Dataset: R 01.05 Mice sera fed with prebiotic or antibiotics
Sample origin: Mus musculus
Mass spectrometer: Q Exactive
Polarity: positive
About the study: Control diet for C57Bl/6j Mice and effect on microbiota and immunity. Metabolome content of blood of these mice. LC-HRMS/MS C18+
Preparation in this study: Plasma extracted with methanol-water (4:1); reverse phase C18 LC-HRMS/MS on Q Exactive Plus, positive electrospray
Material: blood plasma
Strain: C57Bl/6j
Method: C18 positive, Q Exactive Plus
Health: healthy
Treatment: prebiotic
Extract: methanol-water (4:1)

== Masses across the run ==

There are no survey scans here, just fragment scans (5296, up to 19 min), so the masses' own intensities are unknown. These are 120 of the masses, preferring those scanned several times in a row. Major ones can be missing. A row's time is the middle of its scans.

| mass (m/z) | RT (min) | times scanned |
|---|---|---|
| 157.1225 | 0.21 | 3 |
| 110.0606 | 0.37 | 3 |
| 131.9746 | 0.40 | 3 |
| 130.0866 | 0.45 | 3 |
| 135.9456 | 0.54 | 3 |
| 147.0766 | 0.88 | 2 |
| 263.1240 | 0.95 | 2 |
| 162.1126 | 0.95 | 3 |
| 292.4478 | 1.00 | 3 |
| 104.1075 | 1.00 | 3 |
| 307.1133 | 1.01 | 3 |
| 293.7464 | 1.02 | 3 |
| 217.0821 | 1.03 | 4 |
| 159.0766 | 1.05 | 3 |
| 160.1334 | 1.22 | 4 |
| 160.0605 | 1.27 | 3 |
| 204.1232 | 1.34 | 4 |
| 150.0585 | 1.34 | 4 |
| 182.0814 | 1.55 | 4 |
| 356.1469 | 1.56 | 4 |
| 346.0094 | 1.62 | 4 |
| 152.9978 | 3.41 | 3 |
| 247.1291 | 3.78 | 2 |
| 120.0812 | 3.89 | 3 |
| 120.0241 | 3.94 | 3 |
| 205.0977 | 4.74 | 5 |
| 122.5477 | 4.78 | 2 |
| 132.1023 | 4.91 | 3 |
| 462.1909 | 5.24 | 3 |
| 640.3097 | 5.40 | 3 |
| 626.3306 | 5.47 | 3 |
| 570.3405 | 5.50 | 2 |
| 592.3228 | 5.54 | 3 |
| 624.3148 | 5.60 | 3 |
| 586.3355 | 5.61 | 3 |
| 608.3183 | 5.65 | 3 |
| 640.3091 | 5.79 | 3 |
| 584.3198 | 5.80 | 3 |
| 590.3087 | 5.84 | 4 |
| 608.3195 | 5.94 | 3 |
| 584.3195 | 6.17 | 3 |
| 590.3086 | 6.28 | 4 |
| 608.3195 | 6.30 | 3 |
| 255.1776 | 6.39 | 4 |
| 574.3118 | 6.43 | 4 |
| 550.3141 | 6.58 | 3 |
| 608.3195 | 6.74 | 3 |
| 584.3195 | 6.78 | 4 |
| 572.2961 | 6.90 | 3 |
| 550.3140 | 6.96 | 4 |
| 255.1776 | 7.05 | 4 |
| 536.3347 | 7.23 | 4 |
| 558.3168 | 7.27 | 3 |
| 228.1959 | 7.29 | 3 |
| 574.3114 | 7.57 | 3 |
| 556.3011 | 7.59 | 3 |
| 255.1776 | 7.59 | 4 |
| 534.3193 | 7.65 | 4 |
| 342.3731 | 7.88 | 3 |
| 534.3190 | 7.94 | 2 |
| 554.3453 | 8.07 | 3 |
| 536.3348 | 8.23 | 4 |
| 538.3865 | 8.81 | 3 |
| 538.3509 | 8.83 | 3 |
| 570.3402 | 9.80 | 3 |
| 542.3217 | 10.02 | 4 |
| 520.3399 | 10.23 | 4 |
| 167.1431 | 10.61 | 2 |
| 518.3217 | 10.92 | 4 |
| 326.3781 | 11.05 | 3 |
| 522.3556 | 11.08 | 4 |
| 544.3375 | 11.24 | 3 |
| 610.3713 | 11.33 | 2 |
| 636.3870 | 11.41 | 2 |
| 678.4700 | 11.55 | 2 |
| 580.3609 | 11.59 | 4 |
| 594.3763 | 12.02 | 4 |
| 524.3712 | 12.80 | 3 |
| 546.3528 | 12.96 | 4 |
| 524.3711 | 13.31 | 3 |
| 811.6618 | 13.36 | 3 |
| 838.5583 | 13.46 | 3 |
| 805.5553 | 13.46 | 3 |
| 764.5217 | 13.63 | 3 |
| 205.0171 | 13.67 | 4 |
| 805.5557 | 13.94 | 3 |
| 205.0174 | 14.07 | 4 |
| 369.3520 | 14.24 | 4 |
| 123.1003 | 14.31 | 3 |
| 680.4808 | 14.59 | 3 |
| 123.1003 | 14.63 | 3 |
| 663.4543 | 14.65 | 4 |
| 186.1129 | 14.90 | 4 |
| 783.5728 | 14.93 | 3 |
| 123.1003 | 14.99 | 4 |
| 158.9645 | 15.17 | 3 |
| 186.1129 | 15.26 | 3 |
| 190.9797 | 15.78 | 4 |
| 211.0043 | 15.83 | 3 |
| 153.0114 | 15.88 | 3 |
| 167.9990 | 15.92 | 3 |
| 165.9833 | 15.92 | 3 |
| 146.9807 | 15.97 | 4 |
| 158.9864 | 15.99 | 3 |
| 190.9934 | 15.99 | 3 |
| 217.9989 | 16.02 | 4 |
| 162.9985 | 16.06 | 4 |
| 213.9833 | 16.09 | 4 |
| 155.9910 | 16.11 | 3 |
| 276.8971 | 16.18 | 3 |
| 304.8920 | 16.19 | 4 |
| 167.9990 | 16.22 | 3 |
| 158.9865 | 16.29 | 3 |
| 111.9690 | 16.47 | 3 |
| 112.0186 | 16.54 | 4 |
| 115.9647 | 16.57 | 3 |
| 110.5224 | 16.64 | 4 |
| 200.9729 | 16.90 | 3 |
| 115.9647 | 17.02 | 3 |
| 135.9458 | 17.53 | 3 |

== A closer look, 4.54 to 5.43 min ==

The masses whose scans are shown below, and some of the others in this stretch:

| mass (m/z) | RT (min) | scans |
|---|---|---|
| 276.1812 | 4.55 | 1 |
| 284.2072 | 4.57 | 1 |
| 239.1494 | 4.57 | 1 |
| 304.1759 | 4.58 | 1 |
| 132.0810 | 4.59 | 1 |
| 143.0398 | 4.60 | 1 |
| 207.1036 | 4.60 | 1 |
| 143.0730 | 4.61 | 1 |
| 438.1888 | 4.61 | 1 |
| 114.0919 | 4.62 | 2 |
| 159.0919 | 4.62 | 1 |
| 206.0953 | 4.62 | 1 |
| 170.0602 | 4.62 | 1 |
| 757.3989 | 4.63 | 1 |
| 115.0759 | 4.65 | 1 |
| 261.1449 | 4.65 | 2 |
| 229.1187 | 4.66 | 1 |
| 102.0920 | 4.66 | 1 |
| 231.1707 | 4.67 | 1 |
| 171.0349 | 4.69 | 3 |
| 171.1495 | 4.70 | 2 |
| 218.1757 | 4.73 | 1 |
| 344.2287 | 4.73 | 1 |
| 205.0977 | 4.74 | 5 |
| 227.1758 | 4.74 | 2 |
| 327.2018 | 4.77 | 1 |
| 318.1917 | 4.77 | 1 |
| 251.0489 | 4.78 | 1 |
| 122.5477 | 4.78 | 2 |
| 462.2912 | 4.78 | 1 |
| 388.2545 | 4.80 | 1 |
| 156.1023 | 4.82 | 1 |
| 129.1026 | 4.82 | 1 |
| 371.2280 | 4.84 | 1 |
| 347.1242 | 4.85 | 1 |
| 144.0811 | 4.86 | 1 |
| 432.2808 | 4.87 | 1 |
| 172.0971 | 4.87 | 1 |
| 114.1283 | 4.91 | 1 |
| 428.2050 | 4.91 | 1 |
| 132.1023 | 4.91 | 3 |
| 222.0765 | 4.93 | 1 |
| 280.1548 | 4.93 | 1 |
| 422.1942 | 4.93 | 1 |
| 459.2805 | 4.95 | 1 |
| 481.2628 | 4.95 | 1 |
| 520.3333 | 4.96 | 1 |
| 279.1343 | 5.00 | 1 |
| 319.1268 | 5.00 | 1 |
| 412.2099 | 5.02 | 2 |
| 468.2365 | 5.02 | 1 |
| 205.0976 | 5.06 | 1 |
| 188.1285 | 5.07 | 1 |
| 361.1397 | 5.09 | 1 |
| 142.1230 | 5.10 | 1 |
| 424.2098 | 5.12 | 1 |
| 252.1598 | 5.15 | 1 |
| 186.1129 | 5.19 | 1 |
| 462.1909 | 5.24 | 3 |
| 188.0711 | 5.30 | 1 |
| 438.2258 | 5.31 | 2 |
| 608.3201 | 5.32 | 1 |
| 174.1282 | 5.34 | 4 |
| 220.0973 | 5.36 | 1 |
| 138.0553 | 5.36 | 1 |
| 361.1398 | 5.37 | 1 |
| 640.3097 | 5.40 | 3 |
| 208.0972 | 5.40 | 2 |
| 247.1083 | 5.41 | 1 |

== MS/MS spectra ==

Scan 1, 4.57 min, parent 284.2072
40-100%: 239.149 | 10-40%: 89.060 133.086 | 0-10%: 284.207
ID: Tentatively 3,6,9,12,15-Pentaoxaheptadecan-1-ol, CCOCCOCCOCCOCCOCCO (C12H26O6, [M+NH4]+). Estimated probability 0.54. Likely class: Organooxygen compounds.
Assigned peaks: 89.060: C4H9O2+; 133.086: C6H13O3+; 239.149: C10H23O6+ (loss of C2H7N); 284.207: C12H30NO6+ precursor
Structure candidates for C12H26O6 [M+NH4]+, most likely first: 3,6,9,12,15-Pentaoxaheptadecan-1-ol, CCOCCOCCOCCOCCOCCO, p=0.54; other, p=0.46

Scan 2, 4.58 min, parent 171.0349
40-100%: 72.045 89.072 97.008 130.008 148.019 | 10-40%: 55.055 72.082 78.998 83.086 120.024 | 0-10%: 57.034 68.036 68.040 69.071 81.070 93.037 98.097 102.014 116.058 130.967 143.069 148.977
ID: Formula: undetermined. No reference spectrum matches.

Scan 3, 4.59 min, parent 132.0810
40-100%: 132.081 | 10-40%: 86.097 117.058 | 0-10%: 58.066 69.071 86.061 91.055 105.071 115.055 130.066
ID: Composition C9H10N+; not identified further. Estimated probability 1.00. Likely class: Indoles and derivatives.
Assigned peaks: 91.055: C7H7+ (loss of C2H3N); 105.071: C8H9+ (loss of HCN); 115.055: C9H7+ (loss of NH3); 117.058: C8H7N+•; 132.081: C9H10N+ precursor

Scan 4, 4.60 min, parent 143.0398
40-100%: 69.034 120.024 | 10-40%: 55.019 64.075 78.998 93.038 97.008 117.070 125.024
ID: By mass alone: 69.034 C4H5O+. Formula: undetermined. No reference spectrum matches.

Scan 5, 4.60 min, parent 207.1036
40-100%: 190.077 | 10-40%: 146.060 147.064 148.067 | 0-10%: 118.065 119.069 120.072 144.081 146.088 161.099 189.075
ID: Best ion formula, uncertain: C11H13N2O2+. The selected precursor is its M+2 isotope peak.

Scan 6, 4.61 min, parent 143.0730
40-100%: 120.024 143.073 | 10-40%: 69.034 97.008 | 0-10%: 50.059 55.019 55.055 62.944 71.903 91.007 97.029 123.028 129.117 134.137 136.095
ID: By mass alone: 69.034 C4H5O+, 55.055 C4H7+, 55.019 C3H3O+. Formula: undetermined. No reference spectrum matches.

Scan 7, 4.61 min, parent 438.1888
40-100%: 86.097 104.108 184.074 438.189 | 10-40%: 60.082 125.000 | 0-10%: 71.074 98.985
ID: Candidate ion formulas, none certain: C18H33NO9P+, score 0.61; C23H29NNaO6+, score 0.33. Top candidate: [M+H]+ of C18H32NO9P. If C18H33NO9P+: assigned product ions: 184.074 C5H15NO4P+, 125.000 C2H6O4P+, 104.108 C5H14NO+, 98.985 H4O4P+, 86.097 C5H12N+, 60.082 C3H10N+. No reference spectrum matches.

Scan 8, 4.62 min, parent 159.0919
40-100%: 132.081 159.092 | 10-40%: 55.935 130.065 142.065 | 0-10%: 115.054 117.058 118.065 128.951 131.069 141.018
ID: Composition C10H11N2+; not identified further. This scan alone may not settle the call. Estimated probability 0.97.
Assigned peaks: 115.054: C9H7+ (loss of CH4N2); 118.065: C8H8N+ (loss of C2H3N); 130.065: C9H8N+ (loss of CH3N); 132.081: C9H10N+ (loss of HCN); 142.065: C10H8N+ (loss of NH3); 159.092: C10H11N2+ precursor

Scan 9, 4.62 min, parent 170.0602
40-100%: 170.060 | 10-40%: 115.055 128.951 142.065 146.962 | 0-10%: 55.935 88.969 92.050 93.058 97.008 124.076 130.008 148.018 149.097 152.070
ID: Composition C11H8NO+; not identified further. May be an in-source fragment.

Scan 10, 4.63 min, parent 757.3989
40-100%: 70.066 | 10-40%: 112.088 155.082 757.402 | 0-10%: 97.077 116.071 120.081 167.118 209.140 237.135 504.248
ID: [M+H]+ of C35H52N10O9; a weak lead is [des-Phe(8), des-Arg(9)]-bradykinin, N=C(N)NCCCC(N)C(=O)N1CCCC1C(=O)N1CCCC1C(=O)NCC(=O)NC(Cc1ccccc1)C(=O)NC(CO)C(=O)N1CCCC1C(=O)O or something close to it. Estimated probability 0.61. Likely class: Polypeptides.
Assigned peaks: 70.066: C4H8N+; 97.077: C5H9N2+; 112.088: C5H10N3+; 116.071: C5H10NO2+; 120.081: C8H10N+; 155.082: C7H11N2O2+; 209.140: C9H21O5+; 757.402: C35H53N10O9+ precursor

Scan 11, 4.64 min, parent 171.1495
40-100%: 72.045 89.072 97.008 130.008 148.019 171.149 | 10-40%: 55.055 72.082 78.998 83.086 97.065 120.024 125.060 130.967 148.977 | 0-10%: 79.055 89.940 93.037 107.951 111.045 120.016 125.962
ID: Likely formula C9H18N2O ([M+H]+, ion C9H19N2O+).

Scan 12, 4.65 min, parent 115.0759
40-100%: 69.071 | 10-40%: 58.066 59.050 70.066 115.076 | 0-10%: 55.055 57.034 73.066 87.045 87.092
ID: Losses from the precursor: CH2O2 to 69.071. By mass alone: 87.045 C4H7O2+, 73.066 C4H9O+, 70.066 C4H8N+, 69.071 C5H9+, 59.050 C3H7O+, 58.066 C3H8N+, 55.055 C4H7+. Formula: undetermined. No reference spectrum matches.

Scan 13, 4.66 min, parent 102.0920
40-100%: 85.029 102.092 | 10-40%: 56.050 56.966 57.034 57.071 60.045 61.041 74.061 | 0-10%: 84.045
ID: Best ion formula, uncertain: C5H12NO+.

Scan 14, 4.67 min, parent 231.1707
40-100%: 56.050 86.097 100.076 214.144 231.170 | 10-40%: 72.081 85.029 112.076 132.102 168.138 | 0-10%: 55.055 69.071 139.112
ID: [M+H]+ of C11H22N2O3; a weak lead is 2-(5-aminopentanoylamino)-4-methylpentanoic acid, CC(C)CC(NC(=O)CCCCN)C(=O)O or something close to it. Estimated probability 0.56.
Assigned peaks: 55.055: C4H7+; 56.050: C3H6N+; 69.071: C5H9+; 72.081: C4H10N+; 85.029: C4H5O2+; 86.097: C5H12N+; 100.076: C5H10NO+; 112.076: C6H10NO+; 132.102: C6H14NO2+ (loss of C5H9NO); 139.112: C9H15O+ (loss of C2H8N2O2); 168.138: C10H18NO+ (loss of CH5NO2); 214.144: C11H20NO3+ (loss of NH3); 231.170: C11H23N2O3+ precursor

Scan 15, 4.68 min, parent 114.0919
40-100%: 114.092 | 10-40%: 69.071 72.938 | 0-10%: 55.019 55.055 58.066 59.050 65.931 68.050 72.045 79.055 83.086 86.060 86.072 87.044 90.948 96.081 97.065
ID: Likely formula C6H11NO ([M+H]+, ion C6H12NO+). Estimated probability 0.84.
Assigned peaks: 55.019: C3H3O+ (loss of C3H9N); 55.055: C4H7+ (loss of C2H5NO); 58.066: C3H8N+ (loss of C3H4O); 59.050: C3H7O+ (loss of C3H5N); 68.050: C4H6N+ (loss of C2H6O); 69.071: C5H9+ (loss of CH3NO); 72.045: C3H6NO+ (loss of C3H6); 79.055: C6H7+ (loss of H2O + NH3); 86.060: C4H8NO+ (loss of C2H4); 96.081: C6H10N+ (loss of H2O); 97.065: C6H9O+ (loss of NH3); 114.092: C6H12NO+ precursor
Structure candidates for C6H11NO [M+H]+, most likely first: Caprolactam, OC1=NCCCCC1, p=0.45; other, p=0.55

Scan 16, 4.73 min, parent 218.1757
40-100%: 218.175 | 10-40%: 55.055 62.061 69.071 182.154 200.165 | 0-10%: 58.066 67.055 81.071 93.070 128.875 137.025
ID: Tentatively 9-(2-hydroxyethylamino)nonanoic acid, O=C(O)CCCCCCCCNCCO (C11H23NO3, [M+H]+). Estimated probability 0.54.
Assigned peaks: 55.055: C4H7+; 58.066: C3H8N+; 62.061: C2H8NO+; 67.055: C5H7+; 69.071: C5H9+; 81.071: C6H9+; 93.070: C7H9+; 200.165: C11H22NO2+ (loss of H2O); 218.175: C11H24NO3+ precursor
Structure candidates for C11H23NO3 [M+H]+, most likely first: 9-(2-hydroxyethylamino)nonanoic acid, O=C(O)CCCCCCCCNCCO, p=0.54; other, p=0.46

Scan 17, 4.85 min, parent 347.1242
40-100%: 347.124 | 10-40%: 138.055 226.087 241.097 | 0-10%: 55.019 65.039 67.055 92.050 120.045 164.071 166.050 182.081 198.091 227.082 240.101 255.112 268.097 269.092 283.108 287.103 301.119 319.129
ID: Likely formula C17H18N2O6 ([M+H]+, ion C17H19N2O6+). Estimated probability 0.79.
Assigned peaks: 55.019: C3H3O+; 65.039: C5H5+; 67.055: C5H7+; 92.050: C6H6N+; 120.045: C7H6NO+; 138.055: C7H8NO2+; 164.071: C9H10NO2+; 166.050: C8H8NO3+; 182.081: C9H12NO3+; 226.087: C14H12NO2+; 227.082: C13H11N2O2+; 240.101: C12H16O5+•; 268.097: C16H14NO3+ (loss of CH5NO3); 283.108: C16H15N2O3+ (loss of CH2O2 + H2O); 301.119: C16H17N2O4+ (loss of CH2O2); 319.129: C16H19N2O5+ (loss of CO); 347.124: C17H19N2O6+ precursor

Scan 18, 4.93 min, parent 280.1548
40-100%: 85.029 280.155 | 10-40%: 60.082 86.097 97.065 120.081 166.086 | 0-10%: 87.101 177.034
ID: Best ion formula, uncertain: C15H22NO4+. Estimated probability 0.73.
Assigned peaks: 60.082: C3H10N+; 85.029: C4H5O2+; 86.097: C5H12N+; 97.065: C6H9O+; 120.081: C8H10N+; 166.086: C9H12NO2+; 280.155: C15H22NO4+ precursor

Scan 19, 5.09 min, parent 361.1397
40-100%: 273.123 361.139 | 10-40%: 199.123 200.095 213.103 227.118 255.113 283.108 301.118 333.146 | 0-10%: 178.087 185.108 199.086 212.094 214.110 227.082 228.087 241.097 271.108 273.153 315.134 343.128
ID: Likely formula C18H20N2O6 ([M+H]+, ion C18H21N2O6+). Estimated probability 0.94.
Assigned peaks: 178.087: C10H12NO2+; 185.108: C12H13N2+; 199.123: C13H15N2+; 200.095: C12H12N2O+•; 213.103: C13H13N2O+; 228.087: C10H14NO5+; 241.097: C11H15NO5+•; 255.113: C15H15N2O2+; 273.123: C15H17N2O3+ (loss of C3H4O3); 283.108: C13H17NO6+•; 315.134: C17H19N2O4+ (loss of CH2O2); 333.146: C17H21N2O5+ (loss of CO); 361.139: C18H21N2O6+ precursor
Structure candidates for C18H20N2O6 [M+H]+, most likely first: CC1=C(CCC(=O)O)C(=Cc2[nH]c(C=O)c(C)c2CCC(=O)O)NC1=O (in silico), p=0.09; Cc1c(-c2[nH]c(C=O)c(CCC(=O)O)c2C)[nH]c(C=O)c1CCC(=O)O (in silico), p=0.03; Cc1c(C=O)[nH]c(-c2[nH]c(C=O)c(C)c2CCC(=O)O)c1CCC(=O)O (in silico), p=0.03; other, p=0.85

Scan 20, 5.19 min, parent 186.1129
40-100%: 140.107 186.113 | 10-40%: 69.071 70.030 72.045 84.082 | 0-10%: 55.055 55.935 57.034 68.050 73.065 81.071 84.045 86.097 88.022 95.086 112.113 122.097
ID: Likely formula C9H15NO3 ([M+H]+, ion C9H16NO3+). Estimated probability 0.89. Likely class: Carboxylic acids and derivatives.
Assigned peaks: 55.055: C4H7+; 57.034: C3H5O+; 68.050: C4H6N+; 69.071: C5H9+; 70.030: C3H4NO+; 72.045: C3H6NO+; 73.065: C4H9O+; 81.071: C6H9+; 84.045: C4H6NO+; 84.082: C5H10N+; 86.097: C5H12N+; 95.086: C7H11+ (loss of C2H5NO3); 112.113: C7H14N+ (loss of C2H2O3); 122.097: C8H12N+ (loss of CH2O2 + H2O); 140.107: C8H14NO+ (loss of CH2O2); 186.113: C9H16NO3+ precursor

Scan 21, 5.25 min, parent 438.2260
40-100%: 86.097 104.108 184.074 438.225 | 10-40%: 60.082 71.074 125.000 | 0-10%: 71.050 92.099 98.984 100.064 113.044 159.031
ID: Likely formula C19H36NO8P ([M+H]+, ion C19H37NO8P+). Estimated probability 0.83. Likely class: Glycerophospholipids.
Assigned peaks: 60.082: C3H10N+; 71.050: C4H7O+; 86.097: C5H12N+; 98.984: H4O4P+; 104.108: C5H14NO+; 125.000: C2H6O4P+; 184.074: C5H15NO4P+; 438.225: C19H37NO8P+ precursor

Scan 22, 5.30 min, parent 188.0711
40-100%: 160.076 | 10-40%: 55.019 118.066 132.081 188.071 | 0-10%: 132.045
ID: Composition C11H10NO2+; not identified further. May be an in-source fragment. Estimated probability 1.00.
Assigned peaks: 55.019: C3H3O+; 118.066: C8H8N+ (loss of C3H2O2); 132.045: C8H6NO+ (loss of C3H4O); 132.081: C9H10N+ (loss of C2O2); 160.076: C10H10NO+ (loss of CO); 188.071: C11H10NO2+ precursor

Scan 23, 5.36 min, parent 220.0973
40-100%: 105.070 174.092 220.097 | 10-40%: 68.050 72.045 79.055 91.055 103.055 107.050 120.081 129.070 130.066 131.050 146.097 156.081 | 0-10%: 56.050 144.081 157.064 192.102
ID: Composition C12H14NO3+; not identified further. Estimated probability 0.99.
Assigned peaks: 56.050: C3H6N+; 68.050: C4H6N+; 72.045: C3H6NO+; 79.055: C6H7+; 91.055: C7H7+; 103.055: C8H7+; 105.070: C8H9+; 107.050: C7H7O+; 120.081: C8H10N+; 129.070: C10H9+ (loss of C2H5NO3); 130.066: C9H8N+ (loss of C3H6O3); 131.050: C9H7O+ (loss of C3H7NO2); 144.081: C10H10N+ (loss of C2H4O3); 146.097: C10H12N+ (loss of C2H2O3); 156.081: C11H10N+ (loss of CH2O2 + H2O); 174.092: C11H12NO+ (loss of CH2O2); 220.097: C12H14NO3+ precursor

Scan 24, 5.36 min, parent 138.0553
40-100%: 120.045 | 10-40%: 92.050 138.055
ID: Composition C7H8NO2+; not identified further. Estimated probability 1.00.
Assigned peaks: 92.050: C6H6N+ (loss of CH2O2); 120.045: C7H6NO+ (loss of H2O); 138.055: C7H8NO2+ precursor

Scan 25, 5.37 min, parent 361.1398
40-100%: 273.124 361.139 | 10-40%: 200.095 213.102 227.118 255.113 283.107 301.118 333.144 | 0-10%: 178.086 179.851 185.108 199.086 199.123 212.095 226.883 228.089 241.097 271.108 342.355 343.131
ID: Likely formula C18H20N2O6 ([M+H]+, ion C18H21N2O6+). Estimated probability 0.85.
Assigned peaks: 178.086: C10H12NO2+; 185.108: C12H13N2+; 200.095: C12H12N2O+•; 227.118: C14H15N2O+; 241.097: C14H13N2O2+; 255.113: C12H17NO5+•; 271.108: C15H15N2O3+ (loss of C3H6O3); 273.124: C15H17N2O3+ (loss of C3H4O3); 283.107: C13H17NO6+•; 301.118: C16H17N2O4+ (loss of C2H4O2); 343.131: C18H19N2O5+ (loss of H2O); 361.139: C18H21N2O6+ precursor

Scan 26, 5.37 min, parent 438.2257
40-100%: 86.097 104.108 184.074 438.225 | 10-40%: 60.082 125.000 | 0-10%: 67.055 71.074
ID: Likely formula C19H36NO8P ([M+H]+, ion C19H37NO8P+). Estimated probability 0.83. Likely class: Glycerophospholipids.
Assigned peaks: 60.082: C3H10N+; 67.055: C5H7+; 86.097: C5H12N+; 104.108: C5H14NO+; 125.000: C2H6O4P+; 184.074: C5H15NO4P+; 438.225: C19H37NO8P+ precursor

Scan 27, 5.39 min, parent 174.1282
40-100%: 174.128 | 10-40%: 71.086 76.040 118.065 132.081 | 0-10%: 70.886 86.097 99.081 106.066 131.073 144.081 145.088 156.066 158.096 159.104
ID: Likely formula C12H15N ([M+H]+, ion C12H16N+). This scan alone may not settle the call. Estimated probability 0.76.
Assigned peaks: 71.086: C5H11+; 86.097: C5H12N+ (loss of C7H4); 106.066: C7H8N+ (loss of C5H8); 118.065: C8H8N+ (loss of C4H8); 132.081: C9H10N+ (loss of C3H6); 144.081: C10H10N+ (loss of C2H6); 159.104: C11H13N+•; 174.128: C12H16N+ precursor
Structure candidates for C12H15N [M+H]+, most likely first: 2,2,4-Trimethyl-1,2-dihydroquinoline, CC1=CC(C)(C)Nc2ccccc21, p=0.11; 2,7b-dimethyl-1,1a,2,3-tetrahydrocyclopropa[c]quinoline, CC1Nc2ccccc2C2(C)CC12, p=0.05; other, p=0.84

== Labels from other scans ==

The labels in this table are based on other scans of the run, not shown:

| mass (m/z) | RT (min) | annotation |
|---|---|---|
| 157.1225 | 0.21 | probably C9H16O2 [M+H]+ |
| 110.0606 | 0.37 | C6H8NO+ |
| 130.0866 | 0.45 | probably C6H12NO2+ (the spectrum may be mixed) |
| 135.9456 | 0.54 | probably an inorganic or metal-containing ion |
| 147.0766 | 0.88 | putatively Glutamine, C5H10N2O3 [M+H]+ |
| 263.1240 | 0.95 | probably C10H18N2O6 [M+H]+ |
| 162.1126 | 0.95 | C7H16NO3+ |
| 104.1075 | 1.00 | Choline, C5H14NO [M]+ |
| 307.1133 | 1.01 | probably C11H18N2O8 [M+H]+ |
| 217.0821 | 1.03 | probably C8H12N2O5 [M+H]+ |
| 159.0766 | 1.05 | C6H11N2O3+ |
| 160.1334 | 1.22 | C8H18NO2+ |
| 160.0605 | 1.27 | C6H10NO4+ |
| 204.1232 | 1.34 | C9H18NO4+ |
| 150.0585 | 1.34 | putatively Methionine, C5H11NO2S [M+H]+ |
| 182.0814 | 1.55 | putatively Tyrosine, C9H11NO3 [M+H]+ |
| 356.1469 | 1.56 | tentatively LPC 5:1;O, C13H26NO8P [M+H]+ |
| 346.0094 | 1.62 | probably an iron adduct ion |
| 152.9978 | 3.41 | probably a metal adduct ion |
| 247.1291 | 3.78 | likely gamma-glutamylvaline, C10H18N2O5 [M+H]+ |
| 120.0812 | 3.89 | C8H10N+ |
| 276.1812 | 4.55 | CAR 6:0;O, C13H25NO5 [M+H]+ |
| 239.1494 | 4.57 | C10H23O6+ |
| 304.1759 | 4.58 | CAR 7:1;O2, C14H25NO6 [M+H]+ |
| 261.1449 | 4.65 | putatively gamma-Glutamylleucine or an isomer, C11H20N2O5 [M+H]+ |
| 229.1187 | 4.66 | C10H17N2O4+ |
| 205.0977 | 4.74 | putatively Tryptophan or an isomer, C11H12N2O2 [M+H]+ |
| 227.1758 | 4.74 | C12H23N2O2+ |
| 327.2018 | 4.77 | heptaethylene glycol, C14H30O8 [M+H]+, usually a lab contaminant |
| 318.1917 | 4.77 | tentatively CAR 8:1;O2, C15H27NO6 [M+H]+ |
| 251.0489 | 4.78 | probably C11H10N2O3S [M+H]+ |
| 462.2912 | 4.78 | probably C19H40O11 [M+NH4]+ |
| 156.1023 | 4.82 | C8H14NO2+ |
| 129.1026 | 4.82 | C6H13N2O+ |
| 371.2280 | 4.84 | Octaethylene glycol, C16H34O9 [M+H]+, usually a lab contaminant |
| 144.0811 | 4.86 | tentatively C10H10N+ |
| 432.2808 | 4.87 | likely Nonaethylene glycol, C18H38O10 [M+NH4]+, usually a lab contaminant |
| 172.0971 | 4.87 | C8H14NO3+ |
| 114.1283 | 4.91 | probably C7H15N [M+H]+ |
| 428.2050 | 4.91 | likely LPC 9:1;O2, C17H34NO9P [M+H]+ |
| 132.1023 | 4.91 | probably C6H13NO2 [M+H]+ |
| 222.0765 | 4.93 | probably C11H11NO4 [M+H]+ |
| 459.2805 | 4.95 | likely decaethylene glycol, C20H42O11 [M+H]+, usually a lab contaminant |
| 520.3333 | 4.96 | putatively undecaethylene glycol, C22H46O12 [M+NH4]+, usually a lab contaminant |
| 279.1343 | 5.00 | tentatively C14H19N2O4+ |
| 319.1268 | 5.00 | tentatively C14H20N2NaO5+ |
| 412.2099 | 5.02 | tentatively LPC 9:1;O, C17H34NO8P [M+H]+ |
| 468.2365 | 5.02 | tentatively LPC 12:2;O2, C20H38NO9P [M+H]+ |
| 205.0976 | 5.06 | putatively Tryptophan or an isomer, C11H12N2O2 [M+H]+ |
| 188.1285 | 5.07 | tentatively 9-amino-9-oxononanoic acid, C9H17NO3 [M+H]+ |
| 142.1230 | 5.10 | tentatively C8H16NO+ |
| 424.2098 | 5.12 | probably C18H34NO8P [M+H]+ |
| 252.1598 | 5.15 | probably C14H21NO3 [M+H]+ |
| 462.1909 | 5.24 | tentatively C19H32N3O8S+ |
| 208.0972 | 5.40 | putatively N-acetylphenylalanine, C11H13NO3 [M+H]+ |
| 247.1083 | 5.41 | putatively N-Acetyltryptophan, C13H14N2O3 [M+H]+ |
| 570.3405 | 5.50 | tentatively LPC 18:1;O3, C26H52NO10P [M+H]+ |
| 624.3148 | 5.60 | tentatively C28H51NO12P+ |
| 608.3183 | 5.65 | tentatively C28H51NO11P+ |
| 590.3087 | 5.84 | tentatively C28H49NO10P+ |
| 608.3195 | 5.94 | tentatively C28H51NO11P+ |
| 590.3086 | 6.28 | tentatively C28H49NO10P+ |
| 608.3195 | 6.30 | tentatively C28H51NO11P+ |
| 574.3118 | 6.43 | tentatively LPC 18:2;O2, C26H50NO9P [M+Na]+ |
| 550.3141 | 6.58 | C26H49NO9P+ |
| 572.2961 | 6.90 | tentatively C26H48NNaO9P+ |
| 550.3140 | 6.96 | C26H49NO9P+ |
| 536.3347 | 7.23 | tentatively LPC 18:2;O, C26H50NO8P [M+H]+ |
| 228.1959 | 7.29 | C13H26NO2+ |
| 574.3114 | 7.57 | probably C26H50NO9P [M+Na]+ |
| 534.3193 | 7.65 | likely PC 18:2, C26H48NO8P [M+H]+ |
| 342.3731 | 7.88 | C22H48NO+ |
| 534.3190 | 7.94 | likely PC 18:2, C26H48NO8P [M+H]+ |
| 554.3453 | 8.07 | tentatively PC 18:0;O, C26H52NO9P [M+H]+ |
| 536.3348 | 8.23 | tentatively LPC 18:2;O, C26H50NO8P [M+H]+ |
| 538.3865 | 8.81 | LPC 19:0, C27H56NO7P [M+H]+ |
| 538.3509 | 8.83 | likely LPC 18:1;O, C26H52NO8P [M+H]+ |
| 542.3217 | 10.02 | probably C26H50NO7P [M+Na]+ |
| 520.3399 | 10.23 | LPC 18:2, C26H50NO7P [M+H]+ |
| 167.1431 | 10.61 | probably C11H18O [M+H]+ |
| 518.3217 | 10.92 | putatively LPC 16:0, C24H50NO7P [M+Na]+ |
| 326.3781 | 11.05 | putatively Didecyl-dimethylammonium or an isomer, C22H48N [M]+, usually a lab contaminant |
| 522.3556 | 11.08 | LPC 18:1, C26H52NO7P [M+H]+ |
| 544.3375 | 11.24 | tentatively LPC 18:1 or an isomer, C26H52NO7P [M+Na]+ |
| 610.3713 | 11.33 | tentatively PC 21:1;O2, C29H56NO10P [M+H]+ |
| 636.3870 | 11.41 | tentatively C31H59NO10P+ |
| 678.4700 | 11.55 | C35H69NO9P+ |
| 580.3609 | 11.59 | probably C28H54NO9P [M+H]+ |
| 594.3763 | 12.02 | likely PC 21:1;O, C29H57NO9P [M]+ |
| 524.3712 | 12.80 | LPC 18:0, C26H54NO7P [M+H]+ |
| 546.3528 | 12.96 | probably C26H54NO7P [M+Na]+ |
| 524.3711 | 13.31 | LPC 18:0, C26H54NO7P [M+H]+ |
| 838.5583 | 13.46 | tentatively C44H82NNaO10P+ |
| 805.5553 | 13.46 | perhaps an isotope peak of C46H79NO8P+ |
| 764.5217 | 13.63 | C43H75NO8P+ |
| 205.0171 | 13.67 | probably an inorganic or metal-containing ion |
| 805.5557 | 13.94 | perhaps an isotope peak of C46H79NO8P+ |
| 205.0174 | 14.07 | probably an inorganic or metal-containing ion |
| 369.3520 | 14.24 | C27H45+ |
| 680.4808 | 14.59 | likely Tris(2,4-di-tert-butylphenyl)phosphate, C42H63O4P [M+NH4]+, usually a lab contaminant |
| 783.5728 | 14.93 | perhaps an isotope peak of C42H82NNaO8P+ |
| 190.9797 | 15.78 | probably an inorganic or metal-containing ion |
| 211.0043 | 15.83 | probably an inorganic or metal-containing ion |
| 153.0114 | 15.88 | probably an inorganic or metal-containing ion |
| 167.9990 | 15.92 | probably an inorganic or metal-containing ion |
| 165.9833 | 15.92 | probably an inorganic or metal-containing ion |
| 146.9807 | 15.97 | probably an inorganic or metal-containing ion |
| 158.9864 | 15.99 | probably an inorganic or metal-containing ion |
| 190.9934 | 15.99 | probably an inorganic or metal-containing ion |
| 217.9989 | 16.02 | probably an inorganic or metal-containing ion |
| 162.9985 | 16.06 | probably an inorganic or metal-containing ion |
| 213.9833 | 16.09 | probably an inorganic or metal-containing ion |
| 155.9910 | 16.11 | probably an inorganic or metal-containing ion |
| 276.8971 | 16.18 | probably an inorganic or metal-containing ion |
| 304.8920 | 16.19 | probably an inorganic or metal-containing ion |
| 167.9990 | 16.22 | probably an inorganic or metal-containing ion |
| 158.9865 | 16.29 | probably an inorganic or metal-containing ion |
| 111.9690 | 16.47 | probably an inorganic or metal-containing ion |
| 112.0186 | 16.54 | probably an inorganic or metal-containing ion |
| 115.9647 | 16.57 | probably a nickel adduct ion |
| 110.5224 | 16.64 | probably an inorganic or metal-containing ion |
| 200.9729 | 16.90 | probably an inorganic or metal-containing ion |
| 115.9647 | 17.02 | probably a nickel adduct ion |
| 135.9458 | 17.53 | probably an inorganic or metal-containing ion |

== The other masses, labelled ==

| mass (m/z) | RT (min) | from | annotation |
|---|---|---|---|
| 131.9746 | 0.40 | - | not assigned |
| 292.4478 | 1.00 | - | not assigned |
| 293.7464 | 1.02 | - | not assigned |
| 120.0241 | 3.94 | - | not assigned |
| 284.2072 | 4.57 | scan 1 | tentatively 3,6,9,12,15-Pentaoxaheptadecan-1-ol, C12H26O6 [M+NH4]+, usually a lab contaminant |
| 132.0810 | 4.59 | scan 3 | C9H10N+ |
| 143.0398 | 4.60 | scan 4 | not assigned |
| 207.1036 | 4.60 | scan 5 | perhaps an isotope peak of C11H13N2O2+ |
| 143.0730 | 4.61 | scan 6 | not assigned |
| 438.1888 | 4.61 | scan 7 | not assigned |
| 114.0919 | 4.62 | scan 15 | probably C6H11NO [M+H]+ |
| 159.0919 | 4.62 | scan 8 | probably C10H11N2+ |
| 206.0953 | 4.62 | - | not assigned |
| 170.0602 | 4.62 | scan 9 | probably C11H8NO+ |
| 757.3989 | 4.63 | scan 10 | tentatively [des-Phe(8), des-Arg(9)]-bradykinin or an isomer, C35H52N10O9 [M+H]+ |
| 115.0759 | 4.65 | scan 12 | not assigned |
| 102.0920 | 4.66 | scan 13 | tentatively C5H12NO+ |
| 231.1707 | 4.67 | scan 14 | tentatively 2-(5-aminopentanoylamino)-4-methylpentanoic acid or an isomer, C11H22N2O3 [M+H]+ |
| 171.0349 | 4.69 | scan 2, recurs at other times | not assigned (perhaps background, or a peak's tail) |
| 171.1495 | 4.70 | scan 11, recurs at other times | probably C9H18N2O [M+H]+ (perhaps background, or a peak's tail) |
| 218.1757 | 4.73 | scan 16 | tentatively 9-(2-hydroxyethylamino)nonanoic acid, C11H23NO3 [M+H]+ |
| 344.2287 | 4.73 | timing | probably [M+NH4]+ of the molecule that gives 327.2018 (heptaethylene glycol), usually a lab contaminant |
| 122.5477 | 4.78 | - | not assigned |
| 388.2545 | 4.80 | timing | probably [M+NH4]+ of the molecule that gives 371.2280 (Octaethylene glycol), usually a lab contaminant |
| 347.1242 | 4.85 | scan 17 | probably C17H18N2O6 [M+H]+ |
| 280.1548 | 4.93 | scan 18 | tentatively C15H22NO4+ |
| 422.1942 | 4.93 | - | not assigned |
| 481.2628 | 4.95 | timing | probably [M+Na]+ of the molecule that gives 459.2805 (likely decaethylene glycol), usually a lab contaminant |
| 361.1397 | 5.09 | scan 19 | probably C18H20N2O6 [M+H]+ |
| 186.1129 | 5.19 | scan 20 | probably C9H15NO3 [M+H]+ |
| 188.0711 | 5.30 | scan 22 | C11H10NO2+ |
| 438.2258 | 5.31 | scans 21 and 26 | probably C19H36NO8P [M+H]+ |
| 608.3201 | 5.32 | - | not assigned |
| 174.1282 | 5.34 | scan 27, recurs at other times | probably C12H15N [M+H]+ (perhaps background, or a peak's tail) |
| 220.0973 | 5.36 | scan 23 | C12H14NO3+ |
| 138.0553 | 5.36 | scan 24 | C7H8NO2+ |
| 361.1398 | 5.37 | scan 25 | probably C18H20N2O6 [M+H]+ |
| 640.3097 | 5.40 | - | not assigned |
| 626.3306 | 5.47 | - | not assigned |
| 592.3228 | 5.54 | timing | probably [M+Na]+ of the molecule that gives 570.3405 (tentatively LPC 18:1;O3) |
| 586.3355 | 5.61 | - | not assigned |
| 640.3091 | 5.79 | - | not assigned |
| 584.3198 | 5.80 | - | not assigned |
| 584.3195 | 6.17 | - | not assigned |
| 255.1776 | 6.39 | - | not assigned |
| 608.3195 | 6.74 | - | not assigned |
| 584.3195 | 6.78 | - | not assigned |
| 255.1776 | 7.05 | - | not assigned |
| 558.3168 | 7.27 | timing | probably [M+Na]+ of the molecule that gives 536.3347 (tentatively LPC 18:2;O) |
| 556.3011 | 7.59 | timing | probably [M+Na]+ of the molecule that gives 534.3193 (likely PC 18:2) |
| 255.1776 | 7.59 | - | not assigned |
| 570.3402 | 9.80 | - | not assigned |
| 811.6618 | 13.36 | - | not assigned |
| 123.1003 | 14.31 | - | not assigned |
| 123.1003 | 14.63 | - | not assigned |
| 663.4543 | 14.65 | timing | probably [M+H]+ of the molecule that gives 680.4808 (likely Tris(2,4-di-tert-butylphenyl)phosphate), usually a lab contaminant |
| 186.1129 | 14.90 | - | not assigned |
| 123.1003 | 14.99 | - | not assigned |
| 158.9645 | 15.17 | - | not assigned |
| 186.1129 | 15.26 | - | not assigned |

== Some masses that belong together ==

- At 4.77 min, 2 masses probably come from one molecule, heptaethylene glycol (C14H30O8), usually a lab contaminant: 327.2018 [M+H]+ and 344.2287 [M+NH4]+.
- At 4.84 min, 2 masses probably come from one molecule, Octaethylene glycol (C16H34O9), usually a lab contaminant: 371.2280 [M+H]+ and 388.2545 [M+NH4]+.
- At 4.95 min, 2 masses probably come from one molecule, likely decaethylene glycol (C20H42O11), usually a lab contaminant: 459.2805 [M+H]+ and 481.2628 [M+Na]+.
- At 5.50 min, 2 masses probably come from one molecule, tentatively LPC 18:1;O3 (C26H52NO10P): 570.3405 [M+H]+ and 592.3228 [M+Na]+.
- At 7.23 min, 2 masses probably come from one molecule, tentatively LPC 18:2;O (C26H50NO8P): 536.3347 [M+H]+ and 558.3168 [M+Na]+.
- At 7.65 min, 2 masses probably come from one molecule, likely PC 18:2 (C26H48NO8P): 534.3193 [M+H]+ and 556.3011 [M+Na]+.
- At 14.59 min, 2 masses probably come from one molecule, likely Tris(2,4-di-tert-butylphenyl)phosphate (C42H63O4P), usually a lab contaminant: 680.4808 [M+NH4]+ and 663.4543 [M+H]+.